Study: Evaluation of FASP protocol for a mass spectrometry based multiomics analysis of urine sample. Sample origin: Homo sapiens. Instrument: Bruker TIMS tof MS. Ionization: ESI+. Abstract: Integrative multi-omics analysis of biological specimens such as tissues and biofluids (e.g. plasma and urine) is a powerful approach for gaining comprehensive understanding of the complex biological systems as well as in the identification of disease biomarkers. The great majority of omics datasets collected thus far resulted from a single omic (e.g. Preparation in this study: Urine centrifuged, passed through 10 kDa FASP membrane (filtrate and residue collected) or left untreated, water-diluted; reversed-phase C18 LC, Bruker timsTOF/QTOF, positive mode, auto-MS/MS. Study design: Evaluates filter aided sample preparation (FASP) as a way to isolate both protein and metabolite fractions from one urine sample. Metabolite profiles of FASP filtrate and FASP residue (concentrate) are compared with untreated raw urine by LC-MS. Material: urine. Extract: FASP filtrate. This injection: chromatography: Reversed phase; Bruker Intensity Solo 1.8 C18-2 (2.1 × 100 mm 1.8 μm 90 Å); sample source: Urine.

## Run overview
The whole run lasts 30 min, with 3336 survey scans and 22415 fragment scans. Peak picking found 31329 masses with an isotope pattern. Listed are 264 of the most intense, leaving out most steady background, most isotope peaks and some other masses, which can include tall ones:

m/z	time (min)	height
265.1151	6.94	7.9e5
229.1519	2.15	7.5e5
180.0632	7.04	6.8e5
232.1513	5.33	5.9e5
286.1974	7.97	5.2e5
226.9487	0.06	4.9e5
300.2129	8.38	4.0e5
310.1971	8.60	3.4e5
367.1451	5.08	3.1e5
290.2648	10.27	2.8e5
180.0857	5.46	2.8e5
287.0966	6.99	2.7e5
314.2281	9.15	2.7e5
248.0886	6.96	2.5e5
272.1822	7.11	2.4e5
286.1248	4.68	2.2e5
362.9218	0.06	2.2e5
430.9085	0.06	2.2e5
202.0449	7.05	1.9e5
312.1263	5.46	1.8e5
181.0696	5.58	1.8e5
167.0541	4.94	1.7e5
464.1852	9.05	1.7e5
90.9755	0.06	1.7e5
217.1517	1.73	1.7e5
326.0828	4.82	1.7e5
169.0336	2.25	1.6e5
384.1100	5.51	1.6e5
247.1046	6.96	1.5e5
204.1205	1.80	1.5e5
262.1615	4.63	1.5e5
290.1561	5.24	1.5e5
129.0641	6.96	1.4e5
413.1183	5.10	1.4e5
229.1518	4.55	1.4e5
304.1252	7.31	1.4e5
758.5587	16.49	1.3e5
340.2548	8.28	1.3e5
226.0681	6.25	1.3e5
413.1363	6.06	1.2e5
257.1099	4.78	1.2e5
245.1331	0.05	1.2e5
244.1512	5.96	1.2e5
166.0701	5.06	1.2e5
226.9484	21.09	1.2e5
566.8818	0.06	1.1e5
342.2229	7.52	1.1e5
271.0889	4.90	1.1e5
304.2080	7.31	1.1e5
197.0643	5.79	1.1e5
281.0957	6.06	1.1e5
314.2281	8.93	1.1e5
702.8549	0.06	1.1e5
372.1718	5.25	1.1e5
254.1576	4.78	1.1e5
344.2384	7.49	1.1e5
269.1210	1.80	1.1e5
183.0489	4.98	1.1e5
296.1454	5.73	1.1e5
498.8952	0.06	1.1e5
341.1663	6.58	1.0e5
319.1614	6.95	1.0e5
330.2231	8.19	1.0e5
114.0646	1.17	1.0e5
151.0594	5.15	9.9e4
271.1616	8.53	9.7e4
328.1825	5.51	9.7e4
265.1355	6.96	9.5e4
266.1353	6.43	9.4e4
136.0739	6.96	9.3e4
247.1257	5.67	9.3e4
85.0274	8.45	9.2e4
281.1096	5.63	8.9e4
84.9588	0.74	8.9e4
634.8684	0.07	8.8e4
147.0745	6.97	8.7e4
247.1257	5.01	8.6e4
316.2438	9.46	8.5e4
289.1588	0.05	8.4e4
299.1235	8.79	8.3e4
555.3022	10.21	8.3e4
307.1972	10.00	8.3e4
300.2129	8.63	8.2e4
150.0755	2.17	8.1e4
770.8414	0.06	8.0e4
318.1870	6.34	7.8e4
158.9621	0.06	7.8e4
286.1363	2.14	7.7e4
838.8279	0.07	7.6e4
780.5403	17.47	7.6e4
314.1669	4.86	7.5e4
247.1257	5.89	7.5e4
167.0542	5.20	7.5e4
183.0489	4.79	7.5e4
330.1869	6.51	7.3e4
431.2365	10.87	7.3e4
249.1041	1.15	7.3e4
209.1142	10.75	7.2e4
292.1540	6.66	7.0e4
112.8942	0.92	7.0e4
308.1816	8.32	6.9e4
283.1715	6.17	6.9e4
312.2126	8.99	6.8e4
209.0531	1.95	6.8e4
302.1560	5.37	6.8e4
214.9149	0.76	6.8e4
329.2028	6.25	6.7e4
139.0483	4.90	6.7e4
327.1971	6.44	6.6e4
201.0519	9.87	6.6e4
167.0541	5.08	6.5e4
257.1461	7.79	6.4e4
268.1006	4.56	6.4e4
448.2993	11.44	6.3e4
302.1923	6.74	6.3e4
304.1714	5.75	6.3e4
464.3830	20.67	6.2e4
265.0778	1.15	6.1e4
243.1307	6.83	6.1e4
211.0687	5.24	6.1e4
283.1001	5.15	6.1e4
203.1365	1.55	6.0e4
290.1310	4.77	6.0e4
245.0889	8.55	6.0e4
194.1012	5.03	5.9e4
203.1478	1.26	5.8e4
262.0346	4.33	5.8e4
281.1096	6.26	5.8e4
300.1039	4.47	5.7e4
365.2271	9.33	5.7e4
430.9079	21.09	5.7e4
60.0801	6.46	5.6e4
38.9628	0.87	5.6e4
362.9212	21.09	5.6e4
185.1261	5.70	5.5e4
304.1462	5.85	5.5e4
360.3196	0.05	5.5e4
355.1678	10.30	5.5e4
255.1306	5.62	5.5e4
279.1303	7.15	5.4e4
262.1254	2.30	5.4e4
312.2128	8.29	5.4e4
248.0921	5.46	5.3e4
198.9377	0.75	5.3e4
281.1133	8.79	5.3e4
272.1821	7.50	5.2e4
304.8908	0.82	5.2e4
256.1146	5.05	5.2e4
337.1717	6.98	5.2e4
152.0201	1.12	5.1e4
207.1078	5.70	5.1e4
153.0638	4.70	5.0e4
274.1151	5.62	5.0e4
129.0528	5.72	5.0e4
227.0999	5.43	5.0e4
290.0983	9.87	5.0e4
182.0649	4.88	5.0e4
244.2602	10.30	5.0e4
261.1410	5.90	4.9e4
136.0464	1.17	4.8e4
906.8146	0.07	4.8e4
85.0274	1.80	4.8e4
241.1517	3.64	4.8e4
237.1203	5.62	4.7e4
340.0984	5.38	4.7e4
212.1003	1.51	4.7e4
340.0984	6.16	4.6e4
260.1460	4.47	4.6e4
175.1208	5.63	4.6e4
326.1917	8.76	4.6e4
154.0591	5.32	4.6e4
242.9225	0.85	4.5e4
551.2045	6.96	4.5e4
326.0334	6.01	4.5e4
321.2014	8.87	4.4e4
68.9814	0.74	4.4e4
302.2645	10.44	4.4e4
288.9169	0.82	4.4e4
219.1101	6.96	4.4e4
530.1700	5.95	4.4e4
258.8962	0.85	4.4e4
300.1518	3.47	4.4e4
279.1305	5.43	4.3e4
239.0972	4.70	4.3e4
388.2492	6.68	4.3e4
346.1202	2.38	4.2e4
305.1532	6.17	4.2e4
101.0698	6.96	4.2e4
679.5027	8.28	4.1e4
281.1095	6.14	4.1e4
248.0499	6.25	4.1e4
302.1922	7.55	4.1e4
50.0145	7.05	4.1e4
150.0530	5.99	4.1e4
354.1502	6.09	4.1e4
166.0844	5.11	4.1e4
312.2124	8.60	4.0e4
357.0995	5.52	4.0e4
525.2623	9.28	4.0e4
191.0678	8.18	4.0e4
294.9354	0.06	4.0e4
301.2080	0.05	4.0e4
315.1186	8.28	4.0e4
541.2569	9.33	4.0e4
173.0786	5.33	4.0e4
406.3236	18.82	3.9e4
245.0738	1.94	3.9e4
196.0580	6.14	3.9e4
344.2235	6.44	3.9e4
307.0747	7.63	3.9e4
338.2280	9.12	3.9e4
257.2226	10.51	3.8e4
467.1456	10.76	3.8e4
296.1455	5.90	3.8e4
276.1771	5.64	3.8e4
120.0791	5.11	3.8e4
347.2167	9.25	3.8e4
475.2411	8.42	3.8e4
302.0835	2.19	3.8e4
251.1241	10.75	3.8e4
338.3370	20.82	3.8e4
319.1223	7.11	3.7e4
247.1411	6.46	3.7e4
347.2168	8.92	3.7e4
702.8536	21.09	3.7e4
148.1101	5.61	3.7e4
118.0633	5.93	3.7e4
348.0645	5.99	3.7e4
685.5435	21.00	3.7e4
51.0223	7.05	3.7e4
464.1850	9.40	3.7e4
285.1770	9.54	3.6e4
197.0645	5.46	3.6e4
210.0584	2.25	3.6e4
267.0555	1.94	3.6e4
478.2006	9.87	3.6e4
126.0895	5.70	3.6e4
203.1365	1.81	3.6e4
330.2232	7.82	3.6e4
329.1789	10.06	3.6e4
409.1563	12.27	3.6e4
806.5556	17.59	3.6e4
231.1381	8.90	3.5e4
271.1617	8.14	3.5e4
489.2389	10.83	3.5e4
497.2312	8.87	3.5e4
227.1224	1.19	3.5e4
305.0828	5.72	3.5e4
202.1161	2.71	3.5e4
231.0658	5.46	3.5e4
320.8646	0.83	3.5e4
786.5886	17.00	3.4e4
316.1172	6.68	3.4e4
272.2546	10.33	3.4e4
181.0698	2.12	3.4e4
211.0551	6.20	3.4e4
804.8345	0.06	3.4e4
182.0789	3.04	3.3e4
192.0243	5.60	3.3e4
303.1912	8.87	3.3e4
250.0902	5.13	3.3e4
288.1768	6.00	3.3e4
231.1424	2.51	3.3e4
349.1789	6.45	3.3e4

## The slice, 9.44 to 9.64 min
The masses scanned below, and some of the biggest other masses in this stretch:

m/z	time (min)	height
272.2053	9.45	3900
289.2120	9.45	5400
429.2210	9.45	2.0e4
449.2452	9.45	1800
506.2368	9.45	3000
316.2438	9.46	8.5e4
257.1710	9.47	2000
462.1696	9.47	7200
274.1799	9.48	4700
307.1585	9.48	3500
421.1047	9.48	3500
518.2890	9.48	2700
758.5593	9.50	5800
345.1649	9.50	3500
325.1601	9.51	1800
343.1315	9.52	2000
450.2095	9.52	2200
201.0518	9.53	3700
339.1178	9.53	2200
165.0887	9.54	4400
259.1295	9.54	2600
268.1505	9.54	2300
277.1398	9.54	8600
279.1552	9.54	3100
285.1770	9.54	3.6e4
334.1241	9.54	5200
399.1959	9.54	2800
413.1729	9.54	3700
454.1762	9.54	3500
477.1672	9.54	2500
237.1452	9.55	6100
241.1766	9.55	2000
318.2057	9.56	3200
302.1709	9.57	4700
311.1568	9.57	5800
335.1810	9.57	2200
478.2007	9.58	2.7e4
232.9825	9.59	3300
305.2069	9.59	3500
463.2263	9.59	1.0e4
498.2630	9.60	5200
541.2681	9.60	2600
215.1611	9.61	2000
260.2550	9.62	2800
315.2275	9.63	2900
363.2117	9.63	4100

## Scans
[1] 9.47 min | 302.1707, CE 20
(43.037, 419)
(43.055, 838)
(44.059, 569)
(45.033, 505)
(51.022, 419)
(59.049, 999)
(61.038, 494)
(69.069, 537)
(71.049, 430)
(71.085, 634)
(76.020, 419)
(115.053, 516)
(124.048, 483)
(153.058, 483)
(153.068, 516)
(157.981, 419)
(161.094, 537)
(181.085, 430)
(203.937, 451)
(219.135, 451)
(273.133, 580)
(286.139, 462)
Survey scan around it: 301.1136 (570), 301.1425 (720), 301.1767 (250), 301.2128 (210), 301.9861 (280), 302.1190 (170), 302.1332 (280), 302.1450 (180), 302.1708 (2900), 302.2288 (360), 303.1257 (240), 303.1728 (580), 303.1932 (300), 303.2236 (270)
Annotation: Ion formula probably C18H24NO3+. A better scan would help confirm this.
Peak formulas, by exact mass: m/z 43.055 C3H7+; m/z 45.033 C2H5O+; m/z 51.022 C4H3+; m/z 59.049 C3H7O+; m/z 69.069 C5H9+; m/z 71.049 C4H7O+; m/z 71.085 C5H11+; m/z 115.053 C9H7+ (loss of C9H17NO3); m/z 153.068 C12H9+ (loss of C6H15NO3); m/z 161.094 C11H13O+ (loss of C7H11NO2); m/z 181.085 C10H13O3+ (loss of C8H11N); m/z 219.135 C14H19O2+ (loss of C4H5NO); m/z 286.139 C17H20NO3+ (loss of CH4)

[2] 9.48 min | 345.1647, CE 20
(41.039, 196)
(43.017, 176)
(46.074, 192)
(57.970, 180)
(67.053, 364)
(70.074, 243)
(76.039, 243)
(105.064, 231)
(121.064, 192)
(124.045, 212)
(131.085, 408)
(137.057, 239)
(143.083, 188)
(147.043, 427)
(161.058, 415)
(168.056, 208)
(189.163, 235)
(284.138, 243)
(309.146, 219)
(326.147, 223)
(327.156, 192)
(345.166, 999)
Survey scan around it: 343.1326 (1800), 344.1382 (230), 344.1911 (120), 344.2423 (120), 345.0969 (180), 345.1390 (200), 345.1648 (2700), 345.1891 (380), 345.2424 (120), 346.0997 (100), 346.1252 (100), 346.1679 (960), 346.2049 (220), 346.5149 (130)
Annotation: Ion formula probably C20H25O5+. A better scan would help confirm this.
Peak formulas, by exact mass: m/z 41.039 C3H5+; m/z 43.017 C2H3O+; m/z 67.053 C5H7+; m/z 121.064 C8H9O+; m/z 131.085 C10H11+; m/z 147.043 C9H7O2+ (loss of C11H18O3); m/z 161.058 C10H9O2+ (loss of C10H16O3); m/z 189.163 C14H21+ (loss of C6H4O5); m/z 309.146 C20H21O3+ (loss of 2 H2O); m/z 327.156 C20H23O4+ (loss of H2O); m/z 345.166 C20H25O5+ precursor

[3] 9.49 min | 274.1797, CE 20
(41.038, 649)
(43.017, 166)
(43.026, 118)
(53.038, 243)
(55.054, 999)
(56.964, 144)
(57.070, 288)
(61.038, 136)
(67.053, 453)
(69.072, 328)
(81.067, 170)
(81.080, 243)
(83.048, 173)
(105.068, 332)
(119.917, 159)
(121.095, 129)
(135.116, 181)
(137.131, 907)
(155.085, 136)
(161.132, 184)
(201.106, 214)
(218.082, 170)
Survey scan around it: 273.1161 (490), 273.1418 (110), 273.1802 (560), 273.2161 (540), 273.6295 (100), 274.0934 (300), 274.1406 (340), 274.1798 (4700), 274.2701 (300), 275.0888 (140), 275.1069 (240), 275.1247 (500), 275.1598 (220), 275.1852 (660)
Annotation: Ion formula probably C14H28NO2S+. A better scan would help confirm this.
Peak formulas, by exact mass: m/z 41.038 C3H5+; m/z 43.017 C2H3O+; m/z 53.038 C4H5+; m/z 55.054 C4H7+; m/z 57.070 C4H9+; m/z 67.053 C5H7+; m/z 83.048 C5H7O+ (loss of C9H21NOS); m/z 105.068 C8H9+; m/z 135.116 C10H15+; m/z 137.131 C10H17+ (loss of C4H11NO2S); m/z 161.132 C12H17+

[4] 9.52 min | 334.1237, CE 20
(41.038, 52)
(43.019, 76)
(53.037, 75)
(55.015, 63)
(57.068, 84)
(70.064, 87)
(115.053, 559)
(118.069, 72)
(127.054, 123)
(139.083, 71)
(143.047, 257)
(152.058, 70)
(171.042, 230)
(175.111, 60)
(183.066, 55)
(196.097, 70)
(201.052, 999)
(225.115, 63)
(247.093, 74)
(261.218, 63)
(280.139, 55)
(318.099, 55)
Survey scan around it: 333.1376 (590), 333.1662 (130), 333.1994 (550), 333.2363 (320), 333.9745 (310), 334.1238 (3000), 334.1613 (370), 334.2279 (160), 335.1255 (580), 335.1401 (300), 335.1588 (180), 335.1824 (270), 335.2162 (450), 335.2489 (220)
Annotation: Ion formula probably C17H20NO6+. A better scan would help confirm this.
Peak formulas, by exact mass: m/z 41.038 C3H5+; m/z 43.019 C2H3O+; m/z 53.037 C4H5+; m/z 70.064 C4H8N+; m/z 115.053 C9H7+; m/z 127.054 C10H7+; m/z 143.047 C10H7O+ (loss of C7H13NO5); m/z 171.042 C11H7O2+ (loss of C6H13NO4); m/z 175.111 C12H15O+ (loss of C5H5NO5); m/z 183.066 C9H11O4+ (loss of C8H9NO2); m/z 196.097 C10H14NO3+ (loss of C7H6O3); m/z 201.052 C12H9O3+ (loss of C5H11NO3); m/z 247.093 C14H15O4+ (loss of C3H5NO2)

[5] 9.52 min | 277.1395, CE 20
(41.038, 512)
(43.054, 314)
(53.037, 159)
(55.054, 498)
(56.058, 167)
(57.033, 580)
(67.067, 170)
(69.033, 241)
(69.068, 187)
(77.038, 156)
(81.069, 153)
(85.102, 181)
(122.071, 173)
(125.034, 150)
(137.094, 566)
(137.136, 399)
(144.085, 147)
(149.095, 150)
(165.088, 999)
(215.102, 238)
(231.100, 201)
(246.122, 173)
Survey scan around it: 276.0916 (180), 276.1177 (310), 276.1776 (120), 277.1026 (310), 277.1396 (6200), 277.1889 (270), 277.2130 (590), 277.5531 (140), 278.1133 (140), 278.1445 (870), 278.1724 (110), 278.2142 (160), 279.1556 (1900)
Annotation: Precursor loses C2H6O to 231.100. By mass alone: 85.102 C6H13+, 69.068 C5H9+, 57.033 C3H5O+, 55.054 C4H7+, 43.054 C3H7+, 41.038 C3H5+. Tentative formulas, best first: C11H21N2O6+ 0.13. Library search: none.

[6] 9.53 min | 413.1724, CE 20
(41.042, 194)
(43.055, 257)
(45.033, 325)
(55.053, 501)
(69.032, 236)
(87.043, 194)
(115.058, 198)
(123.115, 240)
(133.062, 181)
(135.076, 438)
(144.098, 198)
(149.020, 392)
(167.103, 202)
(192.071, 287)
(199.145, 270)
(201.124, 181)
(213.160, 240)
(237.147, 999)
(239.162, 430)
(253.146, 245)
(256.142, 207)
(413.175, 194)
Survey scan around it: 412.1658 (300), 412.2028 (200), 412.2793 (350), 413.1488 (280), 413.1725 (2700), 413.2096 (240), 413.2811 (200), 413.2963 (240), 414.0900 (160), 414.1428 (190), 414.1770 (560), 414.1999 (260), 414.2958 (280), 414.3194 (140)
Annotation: By mass alone: 87.043 C4H7O2+, 55.053 C4H7+, 45.033 C2H5O+, 43.055 C3H7+. Tentative formulas, best first: C19H29N2O6S+ 0.10. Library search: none.

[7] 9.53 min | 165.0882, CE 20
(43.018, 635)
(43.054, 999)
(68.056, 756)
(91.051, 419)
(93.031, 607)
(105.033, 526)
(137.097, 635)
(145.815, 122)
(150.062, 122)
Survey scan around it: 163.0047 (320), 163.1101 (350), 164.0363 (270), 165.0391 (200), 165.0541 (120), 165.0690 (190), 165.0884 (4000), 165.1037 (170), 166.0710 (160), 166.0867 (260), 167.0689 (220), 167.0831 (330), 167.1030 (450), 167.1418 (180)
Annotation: Ion formula probably C10H13O2+. A better scan would help confirm this.
Peak formulas, by exact mass: m/z 43.018 C2H3O+ (loss of C8H10O); m/z 43.054 C3H7+ (loss of C7H6O2); m/z 105.033 C7H5O+ (loss of C3H8O); m/z 137.097 C9H13O+ (loss of CO)

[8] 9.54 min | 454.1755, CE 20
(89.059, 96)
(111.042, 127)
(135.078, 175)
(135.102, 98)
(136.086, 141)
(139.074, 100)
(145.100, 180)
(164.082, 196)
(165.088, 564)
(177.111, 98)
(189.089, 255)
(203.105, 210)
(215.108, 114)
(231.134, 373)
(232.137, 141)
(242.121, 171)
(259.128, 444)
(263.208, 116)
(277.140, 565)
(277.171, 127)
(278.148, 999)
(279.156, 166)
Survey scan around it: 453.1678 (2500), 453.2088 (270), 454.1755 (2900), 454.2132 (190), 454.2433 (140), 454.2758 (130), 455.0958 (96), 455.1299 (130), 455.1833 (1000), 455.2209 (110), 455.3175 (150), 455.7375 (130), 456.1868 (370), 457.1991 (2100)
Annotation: Precursor loses C6H8O6 to 278.148. By mass alone: 89.059 C4H9O2+. Tentative formulas, best first: C24H28N3O4S+ 0.13. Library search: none.

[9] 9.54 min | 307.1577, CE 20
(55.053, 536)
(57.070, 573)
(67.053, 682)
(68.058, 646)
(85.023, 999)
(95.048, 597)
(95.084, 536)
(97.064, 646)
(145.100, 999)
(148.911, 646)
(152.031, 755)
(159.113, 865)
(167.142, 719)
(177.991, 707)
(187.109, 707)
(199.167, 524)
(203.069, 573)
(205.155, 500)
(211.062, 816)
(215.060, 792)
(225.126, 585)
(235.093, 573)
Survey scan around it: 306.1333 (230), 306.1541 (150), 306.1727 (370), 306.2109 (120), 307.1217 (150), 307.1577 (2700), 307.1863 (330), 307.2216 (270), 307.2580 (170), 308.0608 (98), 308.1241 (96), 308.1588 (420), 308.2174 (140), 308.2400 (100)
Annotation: Composition C14H24N2NaO4+; not identified further. Class: Carboxylic acids and derivatives. This ion alone may not settle the call.
Peak formulas, by exact mass: m/z 55.053 C4H7+; m/z 57.070 C4H9+; m/z 152.031 C5H7NNaO3+ (loss of C9H17NO); m/z 167.142 C11H19O+ (loss of C3H5N2NaO3); m/z 199.167 C12H23O2+ (loss of C2HN2NaO2); m/z 235.093 C11H16NaO4+ (loss of C3H8N2)

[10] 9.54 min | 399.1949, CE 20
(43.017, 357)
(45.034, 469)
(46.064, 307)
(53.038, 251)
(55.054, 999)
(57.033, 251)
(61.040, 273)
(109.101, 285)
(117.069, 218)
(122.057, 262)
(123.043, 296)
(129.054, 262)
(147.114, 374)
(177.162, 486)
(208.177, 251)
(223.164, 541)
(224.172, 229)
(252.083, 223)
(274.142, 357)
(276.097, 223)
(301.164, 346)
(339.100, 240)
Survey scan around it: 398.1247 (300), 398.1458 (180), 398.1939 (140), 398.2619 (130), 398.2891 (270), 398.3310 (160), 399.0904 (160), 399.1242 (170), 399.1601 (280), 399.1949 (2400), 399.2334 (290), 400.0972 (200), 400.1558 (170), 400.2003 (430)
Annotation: Precursor loses C6H8O6 to 223.164. By mass alone: 109.101 C8H13+, 57.033 C3H5O+, 55.054 C4H7+, 46.064 C2H8N+, 45.034 C2H5O+, 43.017 C2H3O+. No formula scored well. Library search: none.

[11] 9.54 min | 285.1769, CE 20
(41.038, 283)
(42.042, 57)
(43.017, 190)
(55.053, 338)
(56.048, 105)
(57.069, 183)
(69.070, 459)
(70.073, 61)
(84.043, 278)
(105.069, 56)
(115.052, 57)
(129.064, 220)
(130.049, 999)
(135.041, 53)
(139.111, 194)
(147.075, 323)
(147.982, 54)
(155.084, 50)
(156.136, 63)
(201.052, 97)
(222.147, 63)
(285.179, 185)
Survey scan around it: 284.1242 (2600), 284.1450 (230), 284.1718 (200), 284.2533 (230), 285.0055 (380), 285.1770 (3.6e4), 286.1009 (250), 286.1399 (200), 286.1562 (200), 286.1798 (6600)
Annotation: Ion C14H25N2O4+, likely [M+H]+ of C14H24N2O4; structure open. Class: Carboxylic acids and derivatives.
Peak formulas, by exact mass: m/z 41.038 C3H5+; m/z 43.017 C2H3O+; m/z 55.053 C4H7+; m/z 56.048 C3H6N+; m/z 57.069 C4H9+; m/z 69.070 C5H9+; m/z 84.043 C4H6NO+; m/z 105.069 C8H9+ (loss of C6H16N2O4); m/z 129.064 C5H9N2O2+ (loss of C9H16O2); m/z 130.049 C5H8NO3+ (loss of C9H17NO); m/z 135.041 C3H7N2O4+ (loss of C11H18); m/z 139.111 C9H15O+ (loss of C5H10N2O3); m/z 147.075 C5H11N2O3+ (loss of C9H14O); m/z 155.084 C12H11+; m/z 156.136 C9H18NO+ (loss of C5H7NO3); m/z 222.147 C13H20NO2+ (loss of CH5NO2); m/z 285.179 C14H25N2O4+ precursor

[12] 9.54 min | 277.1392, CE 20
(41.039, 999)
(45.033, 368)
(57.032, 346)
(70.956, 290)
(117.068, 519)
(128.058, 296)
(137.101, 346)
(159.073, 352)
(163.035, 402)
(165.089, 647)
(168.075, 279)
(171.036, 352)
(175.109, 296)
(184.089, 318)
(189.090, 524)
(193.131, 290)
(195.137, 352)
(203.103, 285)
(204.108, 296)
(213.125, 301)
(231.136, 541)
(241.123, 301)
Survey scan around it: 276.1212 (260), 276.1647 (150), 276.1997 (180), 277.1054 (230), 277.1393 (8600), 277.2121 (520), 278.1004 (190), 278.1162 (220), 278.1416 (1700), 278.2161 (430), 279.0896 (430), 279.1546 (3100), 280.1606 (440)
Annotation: Precursor loses CH2O2 to 231.136, CH2O2 + H2O to 213.125. By mass alone: 57.032 C3H5O+, 45.033 C2H5O+, 41.039 C3H5+. Tentative formulas, best first: C14H22NaO4+ 0.09. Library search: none.

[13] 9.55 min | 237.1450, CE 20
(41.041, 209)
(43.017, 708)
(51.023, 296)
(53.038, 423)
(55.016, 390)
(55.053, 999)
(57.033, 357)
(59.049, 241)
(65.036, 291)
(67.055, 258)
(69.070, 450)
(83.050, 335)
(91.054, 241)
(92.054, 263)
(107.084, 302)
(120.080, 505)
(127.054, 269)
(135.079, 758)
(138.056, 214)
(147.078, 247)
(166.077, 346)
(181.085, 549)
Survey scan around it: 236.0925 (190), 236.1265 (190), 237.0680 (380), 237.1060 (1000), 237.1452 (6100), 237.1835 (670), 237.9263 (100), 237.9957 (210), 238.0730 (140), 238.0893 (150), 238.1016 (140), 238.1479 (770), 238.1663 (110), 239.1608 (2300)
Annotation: By mass alone: 69.070 C5H9+, 67.055 C5H7+, 59.049 C3H7O+, 57.033 C3H5O+, 55.053 C4H7+, 55.016 C3H3O+, 51.023 C4H3+, 43.017 C2H3O+. Tentative formulas, best first: C14H21O3+ 0.34. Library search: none.

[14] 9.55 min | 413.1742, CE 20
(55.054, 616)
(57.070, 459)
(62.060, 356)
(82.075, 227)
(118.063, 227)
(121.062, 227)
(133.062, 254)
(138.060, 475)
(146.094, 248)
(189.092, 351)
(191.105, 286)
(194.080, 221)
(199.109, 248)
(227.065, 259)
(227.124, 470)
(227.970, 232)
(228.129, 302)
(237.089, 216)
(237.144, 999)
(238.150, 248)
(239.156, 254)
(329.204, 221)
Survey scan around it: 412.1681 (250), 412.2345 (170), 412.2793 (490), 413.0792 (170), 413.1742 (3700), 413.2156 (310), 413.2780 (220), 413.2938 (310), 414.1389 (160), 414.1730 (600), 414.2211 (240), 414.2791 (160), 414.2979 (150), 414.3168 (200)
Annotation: Precursor loses C6H8O6 to 237.144. By mass alone: 62.060 C2H8NO+, 57.070 C4H9+, 55.054 C4H7+. No formula scored well. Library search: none.

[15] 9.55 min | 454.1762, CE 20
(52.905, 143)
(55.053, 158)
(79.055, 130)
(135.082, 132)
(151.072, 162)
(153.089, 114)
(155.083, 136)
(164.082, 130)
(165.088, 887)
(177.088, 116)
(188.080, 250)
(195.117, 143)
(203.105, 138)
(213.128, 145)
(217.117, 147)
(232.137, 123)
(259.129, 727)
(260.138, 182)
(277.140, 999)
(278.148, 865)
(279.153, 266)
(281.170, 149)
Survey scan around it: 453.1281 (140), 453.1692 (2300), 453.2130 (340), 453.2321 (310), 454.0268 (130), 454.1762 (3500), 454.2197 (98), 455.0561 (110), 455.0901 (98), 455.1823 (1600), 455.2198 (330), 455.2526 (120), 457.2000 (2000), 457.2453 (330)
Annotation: Precursor loses C6H8O6 to 278.148. By mass alone: 79.055 C6H7+, 55.053 C4H7+. Tentative formulas, best first: C24H28N3O4S+ 0.08. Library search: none.

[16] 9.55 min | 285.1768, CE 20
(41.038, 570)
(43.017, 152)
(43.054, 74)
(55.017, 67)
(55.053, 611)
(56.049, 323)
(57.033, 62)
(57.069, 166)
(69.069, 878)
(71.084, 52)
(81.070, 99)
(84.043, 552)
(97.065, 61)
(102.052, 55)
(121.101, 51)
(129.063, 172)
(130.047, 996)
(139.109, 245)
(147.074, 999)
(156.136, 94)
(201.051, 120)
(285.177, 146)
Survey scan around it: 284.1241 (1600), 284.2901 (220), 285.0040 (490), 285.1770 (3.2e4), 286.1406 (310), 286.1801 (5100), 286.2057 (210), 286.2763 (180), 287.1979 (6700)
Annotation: Ion C14H25N2O4+, likely [M+H]+ of C14H24N2O4; structure open. Class: Carboxylic acids and derivatives.
Peak formulas, by exact mass: m/z 41.038 C3H5+; m/z 43.017 C2H3O+; m/z 43.054 C3H7+; m/z 55.017 C3H3O+; m/z 55.053 C4H7+; m/z 56.049 C3H6N+; m/z 57.033 C3H5O+; m/z 57.069 C4H9+; m/z 69.069 C5H9+; m/z 71.084 C5H11+; m/z 81.070 C6H9+; m/z 84.043 C4H6NO+; m/z 97.065 C6H9O+ (loss of C8H16N2O3); m/z 121.101 C9H13+ (loss of C5H12N2O4); m/z 147.074 C5H11N2O3+ (loss of C9H14O); m/z 156.136 C9H18NO+ (loss of C5H7NO3); m/z 285.177 C14H25N2O4+ precursor

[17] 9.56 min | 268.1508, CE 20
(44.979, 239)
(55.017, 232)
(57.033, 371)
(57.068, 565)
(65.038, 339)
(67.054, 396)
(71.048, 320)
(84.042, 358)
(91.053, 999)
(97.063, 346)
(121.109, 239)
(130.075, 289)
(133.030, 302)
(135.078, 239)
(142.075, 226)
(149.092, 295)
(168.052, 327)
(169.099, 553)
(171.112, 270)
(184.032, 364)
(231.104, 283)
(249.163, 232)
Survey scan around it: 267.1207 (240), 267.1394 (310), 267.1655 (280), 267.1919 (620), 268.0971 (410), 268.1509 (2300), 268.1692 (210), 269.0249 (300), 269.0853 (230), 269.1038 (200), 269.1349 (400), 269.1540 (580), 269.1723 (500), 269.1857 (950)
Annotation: Ion formula probably C14H22NO4+. This ion alone may not settle the call.
Peak formulas, by exact mass: m/z 55.017 C3H3O+; m/z 57.033 C3H5O+; m/z 57.068 C4H9+; m/z 65.038 C5H5+; m/z 67.054 C5H7+; m/z 71.048 C4H7O+ (loss of C10H15NO3); m/z 84.042 C4H6NO+ (loss of C10H16O3); m/z 91.053 C7H7+ (loss of C7H15NO4); m/z 97.063 C6H9O+ (loss of C8H13NO3); m/z 135.078 C9H11O+ (loss of C5H11NO3); m/z 169.099 C13H13+

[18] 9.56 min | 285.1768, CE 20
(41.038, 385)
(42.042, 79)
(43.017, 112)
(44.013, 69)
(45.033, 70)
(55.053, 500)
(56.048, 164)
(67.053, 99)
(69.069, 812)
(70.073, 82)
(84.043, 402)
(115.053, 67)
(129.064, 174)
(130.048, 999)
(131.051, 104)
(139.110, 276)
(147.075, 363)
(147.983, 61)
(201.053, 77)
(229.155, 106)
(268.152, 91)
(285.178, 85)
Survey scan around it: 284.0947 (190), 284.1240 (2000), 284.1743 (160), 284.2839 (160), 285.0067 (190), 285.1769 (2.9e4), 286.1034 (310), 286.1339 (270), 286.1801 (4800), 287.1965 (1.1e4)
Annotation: Ion C14H25N2O4+, likely [M+H]+ of C14H24N2O4; structure open. Class: Carboxylic acids and derivatives.
Peak formulas, by exact mass: m/z 41.038 C3H5+; m/z 43.017 C2H3O+; m/z 44.013 CH2NO+; m/z 45.033 C2H5O+; m/z 55.053 C4H7+; m/z 56.048 C3H6N+; m/z 67.053 C5H7+; m/z 69.069 C5H9+; m/z 84.043 C4H6NO+; m/z 115.053 C9H7+; m/z 129.064 C5H9N2O2+ (loss of C9H16O2); m/z 130.048 C5H8NO3+ (loss of C9H17NO); m/z 139.110 C9H15O+ (loss of C5H10N2O3); m/z 147.075 C5H11N2O3+ (loss of C9H14O); m/z 229.155 C11H21N2O3+ (loss of C3H4O); m/z 268.152 C14H22NO4+ (loss of NH3); m/z 285.178 C14H25N2O4+ precursor

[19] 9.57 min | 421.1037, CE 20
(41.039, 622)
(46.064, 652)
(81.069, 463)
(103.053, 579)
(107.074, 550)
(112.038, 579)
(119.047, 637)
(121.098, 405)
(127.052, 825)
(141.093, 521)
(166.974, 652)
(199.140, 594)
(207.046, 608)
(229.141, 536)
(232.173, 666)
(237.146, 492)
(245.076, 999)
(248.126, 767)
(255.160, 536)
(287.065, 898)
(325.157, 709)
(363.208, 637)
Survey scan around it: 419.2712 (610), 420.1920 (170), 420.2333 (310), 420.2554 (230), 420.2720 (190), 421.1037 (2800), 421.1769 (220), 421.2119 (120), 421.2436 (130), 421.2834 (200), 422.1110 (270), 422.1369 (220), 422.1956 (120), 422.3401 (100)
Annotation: Precursor loses C6H8O6 to 245.076. By mass alone: 46.064 C2H8N+, 41.039 C3H5+. No formula scored well. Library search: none.

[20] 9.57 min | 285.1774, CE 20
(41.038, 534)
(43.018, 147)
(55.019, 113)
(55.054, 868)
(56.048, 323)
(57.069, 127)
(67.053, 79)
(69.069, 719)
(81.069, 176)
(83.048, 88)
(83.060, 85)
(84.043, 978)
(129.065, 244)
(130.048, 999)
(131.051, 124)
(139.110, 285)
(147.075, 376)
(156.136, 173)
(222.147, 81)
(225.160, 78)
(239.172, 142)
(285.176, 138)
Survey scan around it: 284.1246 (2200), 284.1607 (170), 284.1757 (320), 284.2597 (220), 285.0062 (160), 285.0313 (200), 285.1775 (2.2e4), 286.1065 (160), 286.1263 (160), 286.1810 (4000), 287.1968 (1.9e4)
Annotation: Ion C14H25N2O4+, likely [M+H]+ of C14H24N2O4; structure open. Class: Carboxylic acids and derivatives.
Peak formulas, by exact mass: m/z 41.038 C3H5+; m/z 43.018 C2H3O+; m/z 55.019 C3H3O+; m/z 55.054 C4H7+; m/z 56.048 C3H6N+; m/z 57.069 C4H9+; m/z 67.053 C5H7+; m/z 69.069 C5H9+; m/z 81.069 C6H9+; m/z 83.048 C5H7O+; m/z 83.060 C4H7N2+; m/z 84.043 C4H6NO+; m/z 129.065 C5H9N2O2+ (loss of C9H16O2); m/z 130.048 C5H8NO3+ (loss of C9H17NO); m/z 139.110 C9H15O+ (loss of C5H10N2O3); m/z 147.075 C5H11N2O3+ (loss of C9H14O); m/z 156.136 C9H18NO+ (loss of C5H7NO3); m/z 222.147 C13H20NO2+ (loss of CH5NO2); m/z 225.160 C12H21N2O2+ (loss of C2H4O2); m/z 239.172 C13H23N2O2+ (loss of CH2O2); m/z 285.176 C14H25N2O4+ precursor

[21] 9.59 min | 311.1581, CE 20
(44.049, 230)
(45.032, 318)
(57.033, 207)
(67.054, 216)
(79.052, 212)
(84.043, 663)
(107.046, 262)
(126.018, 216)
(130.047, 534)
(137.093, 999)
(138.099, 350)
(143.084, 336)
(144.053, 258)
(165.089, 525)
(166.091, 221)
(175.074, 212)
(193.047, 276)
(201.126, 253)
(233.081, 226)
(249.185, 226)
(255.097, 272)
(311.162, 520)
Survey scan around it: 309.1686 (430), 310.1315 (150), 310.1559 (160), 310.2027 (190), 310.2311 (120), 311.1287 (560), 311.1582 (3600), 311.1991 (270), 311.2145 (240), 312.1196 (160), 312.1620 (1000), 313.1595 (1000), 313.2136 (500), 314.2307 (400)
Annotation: Precursor loses C4H8 to 255.097. By mass alone: 57.033 C3H5O+, 45.032 C2H5O+, 44.049 C2H6N+. No formula scored well. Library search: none.

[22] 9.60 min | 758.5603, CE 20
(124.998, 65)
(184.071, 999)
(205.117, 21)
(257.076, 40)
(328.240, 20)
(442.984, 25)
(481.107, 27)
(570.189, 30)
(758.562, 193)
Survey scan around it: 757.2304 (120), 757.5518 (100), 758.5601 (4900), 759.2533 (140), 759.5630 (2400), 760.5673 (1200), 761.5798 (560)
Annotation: [M+H]+ of PC 34:2, C42H80NO8P (rule-based lipid annotation). Only the total of carbons and double bonds is known.
Peak formulas, by exact mass: m/z 124.998 C2H6O4P+; m/z 184.071 C5H15NO4P+; m/z 257.076 C8H18O7P+; m/z 758.562 C42H81NO8P+ precursor

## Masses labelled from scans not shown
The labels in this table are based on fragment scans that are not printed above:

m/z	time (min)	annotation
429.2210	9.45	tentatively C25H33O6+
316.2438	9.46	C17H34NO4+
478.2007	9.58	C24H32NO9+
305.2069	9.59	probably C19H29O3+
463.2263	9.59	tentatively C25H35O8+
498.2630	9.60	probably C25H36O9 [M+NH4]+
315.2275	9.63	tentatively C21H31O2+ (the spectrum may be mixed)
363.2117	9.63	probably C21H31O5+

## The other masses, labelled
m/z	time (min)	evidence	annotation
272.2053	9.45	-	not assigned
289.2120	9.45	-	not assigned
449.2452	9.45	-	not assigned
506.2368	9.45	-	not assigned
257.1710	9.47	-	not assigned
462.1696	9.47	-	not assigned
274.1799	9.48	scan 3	tentatively C14H28NO2S+
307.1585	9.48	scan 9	probably C14H24N2NaO4+
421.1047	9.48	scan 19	not assigned
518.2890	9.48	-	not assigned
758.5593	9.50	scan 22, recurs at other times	PC 34:2, C42H80NO8P [M+H]+ (perhaps background, or a peak's tail)
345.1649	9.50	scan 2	tentatively C20H25O5+
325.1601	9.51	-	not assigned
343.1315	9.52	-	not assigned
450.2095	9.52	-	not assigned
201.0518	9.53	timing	probably an in-source fragment of the molecule that gives 334.1241 (tentatively C17H20NO6+)
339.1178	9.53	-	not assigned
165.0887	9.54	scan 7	tentatively C10H13O2+
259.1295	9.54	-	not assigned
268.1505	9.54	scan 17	tentatively C14H22NO4+
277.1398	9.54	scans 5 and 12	not assigned
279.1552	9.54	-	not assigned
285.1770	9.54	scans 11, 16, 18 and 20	probably C14H24N2O4 [M+H]+
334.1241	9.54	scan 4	tentatively C17H20NO6+
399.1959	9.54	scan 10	not assigned
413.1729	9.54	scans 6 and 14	not assigned
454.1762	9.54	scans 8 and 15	not assigned
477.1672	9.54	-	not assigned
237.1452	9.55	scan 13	not assigned
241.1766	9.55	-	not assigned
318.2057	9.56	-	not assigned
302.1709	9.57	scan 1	tentatively C18H24NO3+
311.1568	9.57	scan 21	not assigned
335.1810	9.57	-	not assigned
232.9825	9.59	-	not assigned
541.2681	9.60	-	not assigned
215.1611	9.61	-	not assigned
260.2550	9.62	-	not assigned